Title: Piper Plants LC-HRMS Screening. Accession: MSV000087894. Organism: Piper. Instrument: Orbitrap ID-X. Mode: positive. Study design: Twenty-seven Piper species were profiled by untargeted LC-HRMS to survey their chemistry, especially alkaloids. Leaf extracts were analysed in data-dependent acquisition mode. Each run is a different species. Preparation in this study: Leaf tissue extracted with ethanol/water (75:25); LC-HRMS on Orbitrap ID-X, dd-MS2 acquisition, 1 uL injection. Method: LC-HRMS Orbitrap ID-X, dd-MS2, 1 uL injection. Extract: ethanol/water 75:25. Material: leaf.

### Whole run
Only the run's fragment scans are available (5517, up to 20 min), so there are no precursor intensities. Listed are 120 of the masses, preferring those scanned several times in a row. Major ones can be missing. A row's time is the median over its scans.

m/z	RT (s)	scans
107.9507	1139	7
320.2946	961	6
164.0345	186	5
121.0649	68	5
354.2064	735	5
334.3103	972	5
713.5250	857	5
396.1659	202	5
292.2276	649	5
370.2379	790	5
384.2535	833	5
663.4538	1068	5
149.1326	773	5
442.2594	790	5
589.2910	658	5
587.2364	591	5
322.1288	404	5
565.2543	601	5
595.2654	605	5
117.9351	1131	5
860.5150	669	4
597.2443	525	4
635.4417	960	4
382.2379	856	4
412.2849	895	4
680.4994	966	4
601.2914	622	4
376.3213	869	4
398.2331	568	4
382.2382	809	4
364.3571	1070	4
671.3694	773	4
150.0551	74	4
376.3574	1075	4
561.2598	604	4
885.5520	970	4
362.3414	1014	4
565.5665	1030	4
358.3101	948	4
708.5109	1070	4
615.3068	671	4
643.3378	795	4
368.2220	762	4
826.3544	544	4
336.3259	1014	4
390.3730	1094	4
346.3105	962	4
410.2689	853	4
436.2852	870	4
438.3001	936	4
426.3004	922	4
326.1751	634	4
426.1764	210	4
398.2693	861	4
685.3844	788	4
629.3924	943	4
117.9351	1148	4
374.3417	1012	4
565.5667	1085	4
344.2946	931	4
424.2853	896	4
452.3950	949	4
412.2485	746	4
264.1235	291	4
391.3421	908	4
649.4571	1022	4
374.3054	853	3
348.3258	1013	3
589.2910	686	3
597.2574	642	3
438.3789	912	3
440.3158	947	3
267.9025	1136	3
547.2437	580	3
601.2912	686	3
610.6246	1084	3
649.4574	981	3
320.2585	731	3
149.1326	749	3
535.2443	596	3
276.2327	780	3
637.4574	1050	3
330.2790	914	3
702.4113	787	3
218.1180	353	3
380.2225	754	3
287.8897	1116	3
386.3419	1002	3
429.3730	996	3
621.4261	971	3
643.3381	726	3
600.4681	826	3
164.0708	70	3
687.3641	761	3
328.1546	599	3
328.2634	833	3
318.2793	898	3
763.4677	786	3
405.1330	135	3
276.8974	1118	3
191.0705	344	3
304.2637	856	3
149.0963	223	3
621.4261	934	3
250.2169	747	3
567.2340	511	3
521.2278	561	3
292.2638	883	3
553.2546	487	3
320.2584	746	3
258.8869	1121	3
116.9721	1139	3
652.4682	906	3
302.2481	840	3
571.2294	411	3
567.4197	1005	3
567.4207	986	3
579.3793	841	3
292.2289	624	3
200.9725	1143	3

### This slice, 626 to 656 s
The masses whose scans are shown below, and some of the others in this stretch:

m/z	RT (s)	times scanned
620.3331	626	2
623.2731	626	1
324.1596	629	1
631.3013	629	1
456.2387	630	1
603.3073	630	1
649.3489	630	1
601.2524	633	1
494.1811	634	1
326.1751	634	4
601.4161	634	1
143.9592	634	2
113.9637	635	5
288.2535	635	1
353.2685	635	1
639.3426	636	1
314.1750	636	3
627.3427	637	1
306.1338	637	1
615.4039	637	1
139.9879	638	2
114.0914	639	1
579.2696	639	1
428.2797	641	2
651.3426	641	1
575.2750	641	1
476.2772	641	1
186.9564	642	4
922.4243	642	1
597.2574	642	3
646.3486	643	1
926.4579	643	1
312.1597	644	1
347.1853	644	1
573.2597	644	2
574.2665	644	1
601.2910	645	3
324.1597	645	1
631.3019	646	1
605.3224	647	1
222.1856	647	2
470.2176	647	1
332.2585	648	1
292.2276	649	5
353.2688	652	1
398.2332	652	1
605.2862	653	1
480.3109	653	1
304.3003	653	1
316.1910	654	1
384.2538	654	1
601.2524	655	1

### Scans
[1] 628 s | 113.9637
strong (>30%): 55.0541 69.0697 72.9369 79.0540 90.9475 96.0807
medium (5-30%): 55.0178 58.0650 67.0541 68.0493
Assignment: No confident match or formula.

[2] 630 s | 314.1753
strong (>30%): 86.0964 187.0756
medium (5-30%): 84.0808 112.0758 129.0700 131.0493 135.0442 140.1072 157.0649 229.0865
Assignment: Ion formula C19H24NO3+; adduct and structure open. (p = 0.95). Likely class: Benzodioxoles.
Assigned peaks: 229.0865 = C14H13O3+ (C5H11N lost); 187.0756 = C12H11O2+; 157.0649 = C11H9O+; 140.1072 = C8H14NO+; 135.0442 = C8H7O2+; 131.0493 = C9H7O+; 129.0700 = C10H9+; 112.0758 = C6H10NO+; 86.0964 = C5H12N+; 84.0808 = C5H10N+

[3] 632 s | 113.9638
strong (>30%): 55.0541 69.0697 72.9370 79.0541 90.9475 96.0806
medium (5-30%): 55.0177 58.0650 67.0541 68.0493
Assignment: Not annotated.

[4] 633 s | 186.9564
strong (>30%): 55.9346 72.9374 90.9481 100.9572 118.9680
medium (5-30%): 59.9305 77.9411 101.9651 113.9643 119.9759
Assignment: Likely inorganic or metal-containing ion. (p = 0.80)

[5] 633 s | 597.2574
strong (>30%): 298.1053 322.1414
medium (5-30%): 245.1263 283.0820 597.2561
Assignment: Formula candidates: C33H38N2NaO7+ 0.24.

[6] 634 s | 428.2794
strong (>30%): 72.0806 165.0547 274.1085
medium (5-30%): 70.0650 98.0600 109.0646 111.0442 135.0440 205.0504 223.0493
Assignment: Low-mass fragments fit 111.0442 C6H7O2+, 109.0646 C7H9O+, 98.0600 C5H8NO+, 72.0806 C4H10N+, 70.0650 C4H8N+.

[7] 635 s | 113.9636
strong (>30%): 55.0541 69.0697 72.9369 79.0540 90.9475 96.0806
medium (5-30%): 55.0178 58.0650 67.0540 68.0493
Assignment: Not annotated.

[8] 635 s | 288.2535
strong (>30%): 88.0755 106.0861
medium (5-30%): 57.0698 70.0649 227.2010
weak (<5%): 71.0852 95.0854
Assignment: Level 2: Lauryl diethanolamide | C16H33NO3 | [M+H]+ | CCCCCCCCCCCC(=O)N(CCO)CCO Branching and double-bond position are not determined by this spectrum. (Lipids and lipid-like molecules > Fatty Acyls).
Assigned peaks: 227.2010 = C14H27O2+ (C2H7NO lost); 106.0861 = C4H12NO2+; 95.0854 = C7H11+; 88.0755 = C4H10NO+; 71.0852 = C5H11+; 70.0649 = C4H8N+; 57.0698 = C4H9+

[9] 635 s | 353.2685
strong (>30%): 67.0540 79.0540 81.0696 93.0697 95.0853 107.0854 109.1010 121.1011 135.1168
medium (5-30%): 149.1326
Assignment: Lipid MG 18:3 (C21H36O4, [M+H]+); chains and positions are not fixed. (p = 0.93).
Assigned peaks: 149.1326 = C11H17+; 135.1168 = C10H15+; 121.1011 = C9H13+; 109.1010 = C8H13+; 107.0854 = C8H11+; 95.0853 = C7H11+; 93.0697 = C7H9+; 81.0696 = C6H9+; 79.0540 = C6H7+; 67.0540 = C5H7+

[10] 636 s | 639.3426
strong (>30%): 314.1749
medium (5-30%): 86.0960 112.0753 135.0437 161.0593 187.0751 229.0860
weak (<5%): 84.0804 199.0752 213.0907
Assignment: Formula candidates: C39H47N2O6+ 0.10. Low-mass fragments fit 112.0753 C6H10NO+, 86.0960 C5H12N+.

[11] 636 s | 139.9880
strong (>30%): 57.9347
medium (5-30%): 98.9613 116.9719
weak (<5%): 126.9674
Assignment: Likely inorganic or metal-containing ion. (p = 0.80)

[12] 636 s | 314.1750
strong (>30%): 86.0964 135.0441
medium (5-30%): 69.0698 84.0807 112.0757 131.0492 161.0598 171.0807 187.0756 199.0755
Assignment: Ion formula C19H24NO3+; adduct and structure open. (p = 1.00). Likely class: Benzodioxoles.
Assigned peaks: 199.0755 = C13H11O2+; 187.0756 = C12H11O2+; 171.0807 = C12H11O+; 161.0598 = C10H9O2+; 135.0441 = C8H7O2+; 131.0492 = C9H7O+; 112.0757 = C6H10NO+; 86.0964 = C5H12N+; 84.0807 = C5H10N+; 69.0698 = C5H9+

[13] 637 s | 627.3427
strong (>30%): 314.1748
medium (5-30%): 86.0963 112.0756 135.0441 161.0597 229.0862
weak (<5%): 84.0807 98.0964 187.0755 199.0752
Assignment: Ion formula C38H47N2O6+; adduct and structure open. (p = 0.96). Likely class: Benzodioxoles.
Assigned peaks: 314.1748 = C19H24NO3+; 229.0862 = C14H13O3+; 199.0752 = C13H11O2+; 187.0755 = C12H11O2+; 161.0597 = C10H9O2+; 135.0441 = C8H7O2+; 112.0756 = C6H10NO+; 86.0963 = C5H12N+

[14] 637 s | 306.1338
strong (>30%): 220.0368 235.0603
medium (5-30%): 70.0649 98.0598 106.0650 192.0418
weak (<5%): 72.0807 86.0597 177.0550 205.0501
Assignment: Tentatively COc1c(C=CC(=O)N2CCCC2)cc2c(c1OC)OCO2 or a related isomer (C16H19NO5, [M+H]+). (p = 0.51).
Assigned peaks: 235.0603 = C12H11O5+ (C4H9N lost); 220.0368 = C11H8O5+•; 106.0650 = C7H8N+; 98.0598 = C5H8NO+; 70.0649 = C4H8N+
Chance of each structure for C16H19NO5 [M+H]+: COc1c(C=CC(=O)N2CCCC2)cc2c(c1OC)OCO2 (29%); COc1cc(C=CC(=O)N2CCCC2)c(OC)c2c1OCO2 (29%); none of these (42%)

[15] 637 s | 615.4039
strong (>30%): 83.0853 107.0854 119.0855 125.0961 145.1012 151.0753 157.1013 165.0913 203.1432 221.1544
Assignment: Best ion formula, uncertain: C40H55O5+. (p = 0.67).
Assigned peaks: 221.1544 = C14H21O2+; 203.1432 = C14H19O+; 165.0913 = C10H13O2+; 157.1013 = C12H13+; 151.0753 = C9H11O2+; 145.1012 = C11H13+; 125.0961 = C8H13O+; 119.0855 = C9H11+; 107.0854 = C8H11+; 83.0853 = C6H11+

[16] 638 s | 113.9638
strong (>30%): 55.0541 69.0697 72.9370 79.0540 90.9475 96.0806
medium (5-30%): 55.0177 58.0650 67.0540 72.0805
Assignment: Unassigned.

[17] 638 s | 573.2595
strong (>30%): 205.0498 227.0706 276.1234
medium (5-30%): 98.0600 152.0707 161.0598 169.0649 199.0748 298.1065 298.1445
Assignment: Ion formula C33H37N2O7+; adduct and structure open. (p = 0.95). Likely class: Benzodioxoles.
Assigned peaks: 298.1445 = C18H20NO3+; 298.1065 = C17H16NO4+; 276.1234 = C15H18NO4+; 227.0706 = C14H11O3+; 205.0498 = C11H9O4+; 199.0748 = C13H11O2+; 169.0649 = C12H9O+; 161.0598 = C10H9O2+; 152.0707 = C8H10NO2+; 98.0600 = C5H8NO+

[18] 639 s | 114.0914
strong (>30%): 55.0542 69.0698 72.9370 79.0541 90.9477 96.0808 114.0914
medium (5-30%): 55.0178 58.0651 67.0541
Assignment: Ion C6H12NO+, likely [M+H]+ of C6H11NO; structure open. (p = 0.79).
Assigned peaks: 114.0914 = precursor; 96.0808 = C6H10N+ (H2O lost); 79.0541 = C6H7+ (H2O + NH3 lost); 69.0698 = C5H9+ (CH3NO lost); 67.0541 = C5H7+ (CH5NO lost); 58.0651 = C3H8N+ (C3H4O lost); 55.0542 = C4H7+ (C2H5NO lost); 55.0178 = C3H3O+ (C3H9N lost)
Chance of each structure: Caprolactam, OC1=NCCCCC1 as [M+H]+ (12%); Aminocaproic acid, NCCCCCC(=O)O as [M+H-H2O]+ (4%); Leucine, CC(C)CC(N)C(=O)O as [M+H-H2O]+ (4%); 3-iminohexan-2-one, CCCC(=N)C(C)=O as [M+H]+ (3%); none of these (77%)

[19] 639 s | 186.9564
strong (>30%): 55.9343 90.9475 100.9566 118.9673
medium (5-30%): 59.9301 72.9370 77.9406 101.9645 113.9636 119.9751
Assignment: Likely inorganic or metal-containing ion. (p = 0.80)

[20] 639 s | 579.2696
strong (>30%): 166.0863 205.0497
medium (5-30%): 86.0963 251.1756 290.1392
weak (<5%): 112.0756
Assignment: Ion C32H39N2O8+, likely [2M+H]+ of C16H19NO4; structure open. This ion alone may not settle the call. (p = 0.75).
Assigned peaks: 290.1392 = C16H20NO4+; 251.1756 = C14H23N2O2+; 205.0497 = C11H9O4+; 166.0863 = C9H12NO2+; 86.0963 = C5H12N+

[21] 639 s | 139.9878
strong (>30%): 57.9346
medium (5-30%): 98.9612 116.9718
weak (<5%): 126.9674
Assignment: Likely inorganic or metal-containing ion. (p = 0.80)

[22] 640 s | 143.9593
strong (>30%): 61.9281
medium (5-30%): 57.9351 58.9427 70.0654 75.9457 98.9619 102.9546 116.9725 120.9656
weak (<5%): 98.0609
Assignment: Likely inorganic or metal-containing ion. (p = 0.80)

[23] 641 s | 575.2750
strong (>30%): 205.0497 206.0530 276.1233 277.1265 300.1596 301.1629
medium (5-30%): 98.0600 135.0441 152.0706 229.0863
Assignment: Low-mass fragments fit 152.0706 C8H10NO2+, 98.0600 C5H8NO+.

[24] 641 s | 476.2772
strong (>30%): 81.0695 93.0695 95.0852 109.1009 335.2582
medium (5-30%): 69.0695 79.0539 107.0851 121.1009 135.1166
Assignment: LPE 18:3, C23H42NO7P, [M+H]+; lysophosphatidylethanolamine by its class-specific fragments. Double-bond position and branching are not determined.
Assigned peaks: 335.2582 = C21H35O3+; 135.1166 = C10H15+; 121.1009 = C9H13+; 109.1009 = C8H13+; 107.0851 = C8H11+; 95.0852 = C7H11+; 93.0695 = C7H9+; 81.0695 = C6H9+; 79.0539 = C6H7+; 69.0695 = C5H9+

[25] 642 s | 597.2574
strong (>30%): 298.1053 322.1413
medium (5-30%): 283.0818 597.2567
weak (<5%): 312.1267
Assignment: Formula candidates: C33H38N2NaO7+ 0.20.

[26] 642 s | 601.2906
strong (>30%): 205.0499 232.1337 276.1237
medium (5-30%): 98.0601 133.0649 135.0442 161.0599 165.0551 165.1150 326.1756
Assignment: Formula candidates: C35H41N2O7+ 0.12. Low-mass fragments fit 98.0601 C5H8NO+.

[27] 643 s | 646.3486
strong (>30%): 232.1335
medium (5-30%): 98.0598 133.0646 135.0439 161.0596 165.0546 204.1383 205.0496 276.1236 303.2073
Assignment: Formula candidates: C37H48N3O7+ 0.09. Low-mass fragments fit 98.0598 C5H8NO+.

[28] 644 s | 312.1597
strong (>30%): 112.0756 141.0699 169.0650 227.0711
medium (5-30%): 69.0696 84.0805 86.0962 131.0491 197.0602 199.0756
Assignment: Likely Piperettine, O=C(C=CC=CC=Cc1ccc2c(c1)OCO2)N1CCCCC1 (C19H21NO3, [M+H]+). (p = 0.71). Likely class: Benzodioxoles.
Assigned peaks: 227.0711 = C14H11O3+ (C5H11N lost); 199.0756 = C13H11O2+; 197.0602 = C13H9O2+; 169.0650 = C12H9O+; 141.0699 = C11H9+; 131.0491 = C9H7O+; 112.0756 = C6H10NO+; 86.0962 = C5H12N+; 84.0805 = C5H10N+ tetrahydropyridinium (piperidine type); 69.0696 = C5H9+
Chance of each structure for C19H21NO3 [M+H]+: Piperettine, O=C(C=CC=CC=Cc1ccc2c(c1)OCO2)N1CCCCC1 (71%); none of these (29%)

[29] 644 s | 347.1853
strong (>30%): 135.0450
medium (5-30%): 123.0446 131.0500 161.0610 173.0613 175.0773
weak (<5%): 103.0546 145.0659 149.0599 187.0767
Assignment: Ion C20H27O5+, likely [M+H]+ of C20H26O5; structure open. (p = 0.82). Likely class: Benzodioxoles.
Assigned peaks: 135.0450 = C8H7O2+; 131.0500 = C9H7O+; 123.0446 = C7H7O2+; 103.0546 = C8H7+

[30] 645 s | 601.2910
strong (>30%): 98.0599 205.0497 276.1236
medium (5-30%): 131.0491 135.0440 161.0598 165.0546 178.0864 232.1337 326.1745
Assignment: Formula candidates: C35H41N2O7+ 0.19. Low-mass fragments fit 98.0599 C5H8NO+.

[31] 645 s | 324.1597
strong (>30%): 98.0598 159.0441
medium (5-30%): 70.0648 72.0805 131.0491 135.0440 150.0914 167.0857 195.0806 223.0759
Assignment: Ion C20H22NO3+, likely [M+H]+ of C20H21NO3; structure open. (p = 0.85). Likely class: Benzodioxoles.
Assigned peaks: 223.0759 = C15H11O2+; 195.0806 = C14H11O+; 167.0857 = C13H11+; 159.0441 = C10H7O2+; 150.0914 = C9H12NO+; 135.0440 = C8H7O2+; 131.0491 = C9H7O+; 98.0598 = C5H8NO+; 72.0805 = C4H10N+; 70.0648 = C4H8N+
Chance of each structure for C20H21NO3 [M+H]+: O=C(C=CC=CC=CC=Cc1ccc2c(c1)OCO2)N1CCCC1 (in silico) (15%); none of these (85%)

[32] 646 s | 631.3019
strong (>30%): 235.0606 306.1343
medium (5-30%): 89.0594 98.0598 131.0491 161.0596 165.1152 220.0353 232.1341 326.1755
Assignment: Low-mass fragments fit 98.0598 C5H8NO+, 89.0594 C4H9O2+.

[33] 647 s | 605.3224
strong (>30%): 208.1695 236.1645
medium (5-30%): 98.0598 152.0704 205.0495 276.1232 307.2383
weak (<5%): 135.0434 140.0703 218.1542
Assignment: Formula candidates: C35H45N2O7+ 0.25. Low-mass fragments fit 152.0704 C8H10NO2+, 98.0598 C5H8NO+.

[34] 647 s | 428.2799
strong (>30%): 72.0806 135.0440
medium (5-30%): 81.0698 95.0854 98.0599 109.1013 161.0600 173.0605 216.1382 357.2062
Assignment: Ion C26H38NO4+, likely [M+H]+ of C26H37NO4; structure open. (p = 0.96). Likely class: Benzodioxoles.
Assigned peaks: 357.2062 = C22H29O4+ (C4H9N lost); 216.1382 = C14H18NO+; 173.0605 = C11H9O2+; 161.0600 = C10H9O2+; 135.0440 = C8H7O2+; 109.1013 = C8H13+; 98.0599 = C5H8NO+; 95.0854 = C7H11+; 81.0698 = C6H9+; 72.0806 = C4H10N+

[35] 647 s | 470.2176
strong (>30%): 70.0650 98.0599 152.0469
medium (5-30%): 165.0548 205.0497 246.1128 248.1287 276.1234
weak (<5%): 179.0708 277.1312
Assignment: Formula only (level 4): C26H31NO7, [M+H]+.
Assigned peaks: 276.1234 = C15H18NO4+; 248.1287 = C14H18NO3+; 246.1128 = C14H16NO3+; 205.0497 = C11H9O4+; 165.0548 = C9H9O3+; 152.0469 = C8H8O3+•; 98.0599 = C5H8NO+; 70.0650 = C4H8N+

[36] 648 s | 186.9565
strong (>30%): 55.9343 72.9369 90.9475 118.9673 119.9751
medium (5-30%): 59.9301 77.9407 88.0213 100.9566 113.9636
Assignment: Likely inorganic or metal-containing ion. (p = 0.80)

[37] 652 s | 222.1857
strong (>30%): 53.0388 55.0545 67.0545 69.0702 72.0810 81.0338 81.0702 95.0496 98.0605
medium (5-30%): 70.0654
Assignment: Likely the lipid FA 10:2 amide of pyrrolidine (C14H23NO, [M+H]+). (p = 0.85).
Assigned peaks: 98.0605 = C5H8NO+; 95.0496 = C6H7O+; 81.0702 = C6H9+; 81.0338 = C5H5O+; 72.0810 = C4H10N+; 70.0654 = C4H8N+; 69.0702 = C5H9+; 67.0545 = C5H7+; 55.0545 = C4H7+; 53.0388 = C4H5+

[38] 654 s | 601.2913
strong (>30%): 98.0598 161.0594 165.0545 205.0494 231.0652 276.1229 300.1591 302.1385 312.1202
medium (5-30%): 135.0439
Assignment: Formula candidates: C35H41N2O7+ 0.19. Low-mass fragments fit 98.0598 C5H8NO+.

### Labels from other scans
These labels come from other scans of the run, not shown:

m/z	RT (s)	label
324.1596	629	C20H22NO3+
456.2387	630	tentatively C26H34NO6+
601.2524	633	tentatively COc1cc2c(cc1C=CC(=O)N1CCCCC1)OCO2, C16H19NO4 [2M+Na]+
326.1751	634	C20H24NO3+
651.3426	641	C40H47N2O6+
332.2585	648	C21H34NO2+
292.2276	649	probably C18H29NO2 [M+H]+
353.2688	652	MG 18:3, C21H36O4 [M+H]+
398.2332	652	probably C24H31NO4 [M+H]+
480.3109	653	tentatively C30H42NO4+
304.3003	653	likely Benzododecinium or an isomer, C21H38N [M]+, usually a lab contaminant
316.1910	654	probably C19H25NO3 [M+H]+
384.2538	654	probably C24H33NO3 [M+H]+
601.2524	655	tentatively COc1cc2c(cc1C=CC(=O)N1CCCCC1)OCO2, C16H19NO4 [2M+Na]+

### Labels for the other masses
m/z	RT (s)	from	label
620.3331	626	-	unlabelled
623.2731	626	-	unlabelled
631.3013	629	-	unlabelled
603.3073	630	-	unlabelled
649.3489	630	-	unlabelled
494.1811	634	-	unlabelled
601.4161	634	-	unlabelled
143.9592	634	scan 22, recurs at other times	probably an inorganic or metal-containing ion (perhaps background, or a peak's tail)
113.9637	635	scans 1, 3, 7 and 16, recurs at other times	unlabelled (perhaps background, or a peak's tail)
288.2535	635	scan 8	putatively Lauryl diethanolamide or an isomer, C16H33NO3 [M+H]+, usually a lab contaminant
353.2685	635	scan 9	MG 18:3, C21H36O4 [M+H]+
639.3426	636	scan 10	unlabelled
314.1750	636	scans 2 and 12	C19H24NO3+
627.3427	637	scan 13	C38H47N2O6+
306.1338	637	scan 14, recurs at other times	tentatively COc1c(C=CC(=O)N2CCCC2)cc2c(c1OC)OCO2 or an isomer, C16H19NO5 [M+H]+ (perhaps background, or a peak's tail)
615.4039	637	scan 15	tentatively C40H55O5+
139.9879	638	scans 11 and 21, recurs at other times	probably an inorganic or metal-containing ion (perhaps background, or a peak's tail)
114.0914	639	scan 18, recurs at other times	probably C6H11NO [M+H]+ (perhaps background, or a peak's tail)
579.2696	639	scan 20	probably C16H19NO4 [2M+H]+
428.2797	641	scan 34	probably C26H37NO4 [M+H]+
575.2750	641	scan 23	unlabelled
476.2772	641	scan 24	LPE 18:3, C23H42NO7P [M+H]+
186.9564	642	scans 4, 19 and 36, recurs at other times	probably an inorganic or metal-containing ion (perhaps background, or a peak's tail)
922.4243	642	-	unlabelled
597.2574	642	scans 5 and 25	unlabelled
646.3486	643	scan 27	unlabelled
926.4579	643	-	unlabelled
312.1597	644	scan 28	likely Piperettine, C19H21NO3 [M+H]+
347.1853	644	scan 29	probably C20H26O5 [M+H]+
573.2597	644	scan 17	C33H37N2O7+
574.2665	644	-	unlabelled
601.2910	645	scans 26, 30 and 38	unlabelled
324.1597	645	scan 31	probably C20H21NO3 [M+H]+
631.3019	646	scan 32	unlabelled
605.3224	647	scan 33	unlabelled
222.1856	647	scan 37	likely FA 10:2 amide of pyrrolidine, C14H23NO [M+H]+
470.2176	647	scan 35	probably C26H31NO7 [M+H]+
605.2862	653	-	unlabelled